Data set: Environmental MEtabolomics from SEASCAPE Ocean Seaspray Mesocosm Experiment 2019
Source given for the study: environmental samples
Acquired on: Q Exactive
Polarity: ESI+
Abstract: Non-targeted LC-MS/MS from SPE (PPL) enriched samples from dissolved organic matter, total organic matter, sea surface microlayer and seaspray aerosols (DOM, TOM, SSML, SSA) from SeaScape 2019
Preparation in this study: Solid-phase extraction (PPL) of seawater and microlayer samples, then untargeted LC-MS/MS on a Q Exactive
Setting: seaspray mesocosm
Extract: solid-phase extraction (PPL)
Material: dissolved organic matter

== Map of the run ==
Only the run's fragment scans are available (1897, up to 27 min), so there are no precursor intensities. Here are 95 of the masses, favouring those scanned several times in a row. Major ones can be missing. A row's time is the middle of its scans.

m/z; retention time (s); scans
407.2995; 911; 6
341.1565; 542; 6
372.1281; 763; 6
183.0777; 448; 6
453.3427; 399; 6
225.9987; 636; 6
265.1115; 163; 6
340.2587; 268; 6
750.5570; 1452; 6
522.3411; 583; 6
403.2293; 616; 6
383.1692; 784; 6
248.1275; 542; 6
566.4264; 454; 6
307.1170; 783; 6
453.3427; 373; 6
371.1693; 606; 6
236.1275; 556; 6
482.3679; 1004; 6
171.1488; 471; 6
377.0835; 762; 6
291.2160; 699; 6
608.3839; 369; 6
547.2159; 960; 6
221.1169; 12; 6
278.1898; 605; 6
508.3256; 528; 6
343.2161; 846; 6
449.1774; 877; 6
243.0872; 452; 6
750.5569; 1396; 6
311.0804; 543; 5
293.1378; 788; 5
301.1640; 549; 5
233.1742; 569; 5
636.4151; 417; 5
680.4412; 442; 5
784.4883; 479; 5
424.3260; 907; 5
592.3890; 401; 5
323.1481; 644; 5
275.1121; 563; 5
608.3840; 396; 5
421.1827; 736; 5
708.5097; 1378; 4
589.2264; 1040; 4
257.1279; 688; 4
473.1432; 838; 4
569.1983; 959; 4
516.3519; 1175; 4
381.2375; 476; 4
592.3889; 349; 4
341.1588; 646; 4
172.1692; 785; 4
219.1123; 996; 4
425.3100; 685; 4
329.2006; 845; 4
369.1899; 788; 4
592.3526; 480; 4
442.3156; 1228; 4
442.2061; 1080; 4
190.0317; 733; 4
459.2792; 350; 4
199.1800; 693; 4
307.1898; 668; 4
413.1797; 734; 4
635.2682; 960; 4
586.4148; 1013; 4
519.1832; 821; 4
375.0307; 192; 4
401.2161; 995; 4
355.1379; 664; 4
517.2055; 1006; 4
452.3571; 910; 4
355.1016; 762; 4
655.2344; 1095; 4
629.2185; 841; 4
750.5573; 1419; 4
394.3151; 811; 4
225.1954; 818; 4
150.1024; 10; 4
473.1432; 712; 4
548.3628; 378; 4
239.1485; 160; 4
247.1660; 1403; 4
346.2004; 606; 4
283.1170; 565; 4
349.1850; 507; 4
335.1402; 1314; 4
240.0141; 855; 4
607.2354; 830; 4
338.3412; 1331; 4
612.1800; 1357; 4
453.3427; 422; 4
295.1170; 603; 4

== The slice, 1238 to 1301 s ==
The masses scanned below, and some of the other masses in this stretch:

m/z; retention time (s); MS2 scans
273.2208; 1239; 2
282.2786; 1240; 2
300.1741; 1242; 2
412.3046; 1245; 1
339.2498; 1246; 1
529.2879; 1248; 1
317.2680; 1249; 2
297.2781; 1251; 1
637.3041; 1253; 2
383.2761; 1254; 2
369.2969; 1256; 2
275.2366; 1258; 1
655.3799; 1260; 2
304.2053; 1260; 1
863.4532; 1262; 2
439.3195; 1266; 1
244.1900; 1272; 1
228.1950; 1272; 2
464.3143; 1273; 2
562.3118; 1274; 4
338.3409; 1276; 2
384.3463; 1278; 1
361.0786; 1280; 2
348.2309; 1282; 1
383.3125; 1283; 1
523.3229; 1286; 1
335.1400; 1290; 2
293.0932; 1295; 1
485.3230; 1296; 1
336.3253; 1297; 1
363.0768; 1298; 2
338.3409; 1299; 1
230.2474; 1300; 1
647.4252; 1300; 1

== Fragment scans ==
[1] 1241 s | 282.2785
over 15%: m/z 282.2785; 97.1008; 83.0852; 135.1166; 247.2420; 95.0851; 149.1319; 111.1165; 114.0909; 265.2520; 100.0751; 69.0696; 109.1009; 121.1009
A weak lead: FA 18:1 amide, C18H35NO, [M+H]+. Confidence 0.51.
Peak formulas, by exact mass:
- m/z 69.0696 C5H9+
- m/z 83.0852 C6H11+
- m/z 95.0851 C7H11+
- m/z 97.1008 C7H13+
- m/z 100.0751 C5H10NO+
- m/z 109.1009 C8H13+
- m/z 111.1165 C8H15+
- m/z 114.0909 C6H12NO+
- m/z 121.1009 C9H13+
- m/z 135.1166 C10H15+
- m/z 149.1319 C11H17+
- m/z 247.2420 C18H31+ (H2O + NH3 lost)
- m/z 265.2520 C18H33O+ (NH3 lost)
- m/z 282.2785 precursor

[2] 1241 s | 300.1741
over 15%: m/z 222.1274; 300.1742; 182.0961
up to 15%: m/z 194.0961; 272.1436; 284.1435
Ion formula C22H22N+; adduct and structure open. Confidence 0.99.
Peak formulas, by exact mass:
- m/z 182.0961 C13H12N+
- m/z 194.0961 C14H12N+
- m/z 222.1274 C16H16N+ (C6H6 lost)
- m/z 300.1742 precursor

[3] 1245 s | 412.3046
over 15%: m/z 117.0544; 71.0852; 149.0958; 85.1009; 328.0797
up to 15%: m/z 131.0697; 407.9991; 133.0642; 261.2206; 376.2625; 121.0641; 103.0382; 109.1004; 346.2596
C23H42NO5+; most likely C23H38O5 as [M+NH4]+. No structure assigned. Confidence 0.90.
Peak formulas, by exact mass:
- m/z 71.0852 C5H11+
- m/z 85.1009 C6H13+
- m/z 103.0382 C4H7O3+
- m/z 109.1004 C8H13+
- m/z 117.0544 C5H9O3+
- m/z 121.0641 C8H9O+
- m/z 131.0697 C6H11O3+
- m/z 133.0642 C9H9O+
- m/z 149.0958 C10H13O+
- m/z 261.2206 C18H29O+

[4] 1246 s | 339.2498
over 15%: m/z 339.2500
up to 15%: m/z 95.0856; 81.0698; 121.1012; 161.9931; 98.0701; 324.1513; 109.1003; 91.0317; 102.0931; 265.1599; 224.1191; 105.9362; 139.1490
[M+Na]+ of C18H36O4; a weak lead is 9,10-Dihydroxystearic acid, CCCCCCCCC(O)C(O)CCCCCCCC(=O)O or something close to it.

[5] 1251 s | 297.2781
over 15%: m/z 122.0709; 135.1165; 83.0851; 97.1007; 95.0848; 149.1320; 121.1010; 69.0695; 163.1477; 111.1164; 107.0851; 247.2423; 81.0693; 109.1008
Ion formula C19H37O2+; adduct and structure open. Confidence 0.99.
Peak formulas, by exact mass:
- m/z 69.0695 C5H9+
- m/z 81.0693 C6H9+
- m/z 83.0851 C6H11+
- m/z 95.0848 C7H11+
- m/z 97.1007 C7H13+
- m/z 107.0851 C8H11+
- m/z 109.1008 C8H13+
- m/z 111.1164 C8H15+
- m/z 121.1010 C9H13+
- m/z 135.1165 C10H15+
- m/z 149.1320 C11H17+
- m/z 163.1477 C12H19+
- m/z 247.2423 C18H31+

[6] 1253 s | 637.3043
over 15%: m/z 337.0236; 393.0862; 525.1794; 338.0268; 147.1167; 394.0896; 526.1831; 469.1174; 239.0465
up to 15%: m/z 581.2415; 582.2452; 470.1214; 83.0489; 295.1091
Best ion formula, uncertain: C33H51O8P2+. Confidence 0.58.
Structure candidates for C33H50O8P2 [M+H]+, most likely first:
- CC(C)(C)c1ccc(OP2(=O)OCC3(CO2)COP(=O)(Oc2ccc(C(C)(C)C)cc2C(C)(C)C)OC3)c(C(C)(C)C)c1: 47%
- not listed: 53%
Peak formulas, by exact mass:
- m/z 83.0489 C5H7O+
- m/z 147.1167 C11H15+
- m/z 239.0465 C11H12O4P+
- m/z 295.1091 C15H20O4P+
- m/z 337.0236 C11H15O8P2+
- m/z 393.0862 C15H23O8P2+
- m/z 469.1174 C21H27O8P2+
- m/z 525.1794 C25H35O8P2+
- m/z 581.2415 C29H43O8P2+ (C4H8 lost)

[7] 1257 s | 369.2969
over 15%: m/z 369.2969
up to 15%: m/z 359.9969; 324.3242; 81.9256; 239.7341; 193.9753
Ion formula C20H42NaO4+; adduct and structure open. This ion alone may not settle the call.

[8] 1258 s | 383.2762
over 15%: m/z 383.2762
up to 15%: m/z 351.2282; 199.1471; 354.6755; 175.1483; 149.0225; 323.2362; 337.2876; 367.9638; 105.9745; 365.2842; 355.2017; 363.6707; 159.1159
Best ion formula, uncertain: C20H40NaO5+. This ion alone may not settle the call.

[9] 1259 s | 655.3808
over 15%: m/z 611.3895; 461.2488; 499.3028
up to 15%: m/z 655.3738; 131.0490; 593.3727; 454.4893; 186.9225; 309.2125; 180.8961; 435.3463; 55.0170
Best ion formula, uncertain: C36H56NaO9+. Confidence 0.79.
Peak formulas, by exact mass:
- m/z 55.0170 C3H3O+
- m/z 131.0490 C9H7O+
- m/z 435.3463 C27H47O4+
- m/z 461.2488 C24H38NaO7+
- m/z 611.3895 C35H56NaO7+ (CO2 lost)
- m/z 655.3738 precursor

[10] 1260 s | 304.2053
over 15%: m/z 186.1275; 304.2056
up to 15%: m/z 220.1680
Ion formula C22H26N+; adduct and structure open. Confidence 0.99.
Peak formulas, by exact mass:
- m/z 186.1275 C13H16N+
- m/z 304.2056 precursor

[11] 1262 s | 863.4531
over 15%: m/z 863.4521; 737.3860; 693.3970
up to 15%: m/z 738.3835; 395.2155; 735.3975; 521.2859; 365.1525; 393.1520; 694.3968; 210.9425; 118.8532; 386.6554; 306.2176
C47H68NaO13+; most likely C47H68O13 as [M+Na]+. No structure assigned. This ion alone may not settle the call. Confidence 0.86.
Peak formulas, by exact mass:
- m/z 365.1525 C26H21O2+
- m/z 521.2859 C30H42NaO6+
- m/z 863.4521 precursor

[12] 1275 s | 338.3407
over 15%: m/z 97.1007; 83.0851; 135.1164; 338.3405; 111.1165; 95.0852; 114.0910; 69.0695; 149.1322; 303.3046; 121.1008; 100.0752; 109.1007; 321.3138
C22H44NO+; most likely C22H43NO as [M+H]+. No structure assigned. Confidence 0.97.
Peak formulas, by exact mass:
- m/z 69.0695 C5H9+
- m/z 83.0851 C6H11+
- m/z 95.0852 C7H11+
- m/z 97.1007 C7H13+
- m/z 100.0752 C5H10NO+
- m/z 109.1007 C8H13+
- m/z 111.1165 C8H15+
- m/z 114.0910 C6H12NO+
- m/z 121.1008 C9H13+
- m/z 135.1164 C10H15+
- m/z 149.1322 C11H17+
- m/z 303.3046 C22H39+ (H2O + NH3 lost)
- m/z 321.3138 C22H41O+ (NH3 lost)
- m/z 338.3405 precursor

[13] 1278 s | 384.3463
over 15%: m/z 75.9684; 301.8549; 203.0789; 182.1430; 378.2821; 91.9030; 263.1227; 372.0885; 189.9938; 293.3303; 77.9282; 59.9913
Ion formula C23H46NO3+; adduct and structure open. A better scan would help confirm this.

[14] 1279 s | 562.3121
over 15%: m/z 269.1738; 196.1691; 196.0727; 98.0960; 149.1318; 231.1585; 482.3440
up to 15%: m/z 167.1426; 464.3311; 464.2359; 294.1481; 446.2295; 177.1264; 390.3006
Low-mass fragments fit 167.1426 C11H19O+, 149.1318 C11H17+, 98.0960 C6H12N+.

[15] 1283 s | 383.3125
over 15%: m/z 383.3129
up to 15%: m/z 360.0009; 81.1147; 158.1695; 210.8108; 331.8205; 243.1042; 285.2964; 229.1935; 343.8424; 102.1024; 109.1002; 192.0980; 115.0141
Best ion formula, uncertain: C21H44NaO4+. This ion alone may not settle the call.

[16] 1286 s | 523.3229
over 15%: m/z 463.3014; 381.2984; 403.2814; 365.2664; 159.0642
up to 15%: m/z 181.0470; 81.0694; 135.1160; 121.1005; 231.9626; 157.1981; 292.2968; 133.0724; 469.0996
C27H48NaO8+; most likely C27H48O8 as [M+Na]+. No structure assigned. Confidence 0.95.
Peak formulas, by exact mass:
- m/z 81.0694 C6H9+
- m/z 121.1005 C9H13+
- m/z 135.1160 C10H15+
- m/z 159.0642 C7H11O4+
- m/z 181.0470 C7H10NaO4+
- m/z 381.2984 C23H41O4+
- m/z 403.2814 C23H40NaO4+
- m/z 463.3014 C25H44NaO6+ (C2H4O2 lost)

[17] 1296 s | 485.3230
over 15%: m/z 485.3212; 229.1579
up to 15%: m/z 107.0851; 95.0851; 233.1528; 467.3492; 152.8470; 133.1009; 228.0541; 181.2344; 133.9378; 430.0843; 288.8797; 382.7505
Low-mass fragments fit 133.1009 C10H13+, 107.0851 C8H11+, 95.0851 C7H11+. Formula candidates: C23H50O8P+ 0.30.

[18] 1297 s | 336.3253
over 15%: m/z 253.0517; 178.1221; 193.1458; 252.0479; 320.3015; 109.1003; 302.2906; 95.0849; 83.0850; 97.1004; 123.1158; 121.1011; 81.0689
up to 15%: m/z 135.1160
Ion formula C22H42NO+; adduct and structure open. A better scan would help confirm this.

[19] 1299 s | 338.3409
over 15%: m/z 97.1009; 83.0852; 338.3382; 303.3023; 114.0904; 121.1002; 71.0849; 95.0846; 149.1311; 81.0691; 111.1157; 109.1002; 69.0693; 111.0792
Lipid FA 22:1 amide (C22H43NO, [M+H]+); chains and positions are not fixed. Confidence 0.92.
Peak formulas, by exact mass:
- m/z 69.0693 C5H9+
- m/z 71.0849 C5H11+
- m/z 81.0691 C6H9+
- m/z 83.0852 C6H11+
- m/z 95.0846 C7H11+
- m/z 97.1009 C7H13+
- m/z 109.1002 C8H13+
- m/z 111.0792 C7H11O+
- m/z 111.1157 C8H15+
- m/z 114.0904 C6H12NO+
- m/z 121.1002 C9H13+
- m/z 338.3382 precursor

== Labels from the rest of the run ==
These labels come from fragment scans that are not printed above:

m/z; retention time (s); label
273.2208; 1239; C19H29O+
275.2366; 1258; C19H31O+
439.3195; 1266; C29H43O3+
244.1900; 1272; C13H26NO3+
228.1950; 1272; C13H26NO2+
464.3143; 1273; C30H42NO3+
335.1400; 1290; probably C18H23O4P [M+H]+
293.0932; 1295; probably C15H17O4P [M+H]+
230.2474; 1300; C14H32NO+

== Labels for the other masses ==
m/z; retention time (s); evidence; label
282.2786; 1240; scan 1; tentatively FA 18:1 amide, C18H35NO [M+H]+, usually a lab contaminant
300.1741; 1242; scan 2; C22H22N+
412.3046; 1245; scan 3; probably C23H38O5 [M+NH4]+
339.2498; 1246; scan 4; tentatively 9,10-Dihydroxystearic acid or an isomer, C18H36O4 [M+Na]+
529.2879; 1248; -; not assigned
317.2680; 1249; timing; probably [M+H]+ of the molecule that gives 339.2498 (tentatively 9,10-Dihydroxystearic acid or an isomer)
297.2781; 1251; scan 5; C19H37O2+
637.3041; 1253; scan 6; tentatively C33H51O8P2+
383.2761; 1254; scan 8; tentatively C20H40NaO5+
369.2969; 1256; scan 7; probably C20H42NaO4+
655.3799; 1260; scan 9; tentatively C36H56NaO9+
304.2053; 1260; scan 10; C22H26N+
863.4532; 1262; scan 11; probably C47H68O13 [M+Na]+
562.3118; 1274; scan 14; not assigned
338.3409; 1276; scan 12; probably C22H43NO [M+H]+
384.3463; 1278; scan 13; probably C23H46NO3+
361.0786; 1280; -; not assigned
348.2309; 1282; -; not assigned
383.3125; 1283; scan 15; tentatively C21H44NaO4+
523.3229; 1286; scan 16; probably C27H48O8 [M+Na]+
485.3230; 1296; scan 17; not assigned
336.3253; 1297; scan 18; probably C22H42NO+
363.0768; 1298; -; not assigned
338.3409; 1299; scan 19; FA 22:1 amide, C22H43NO [M+H]+, usually a lab contaminant
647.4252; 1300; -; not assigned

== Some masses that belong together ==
- At 1246 s, 2 masses probably come from one molecule, tentatively 9,10-Dihydroxystearic acid or an isomer (C18H36O4): 339.2498 [M+Na]+ and 317.2680 [M+H]+.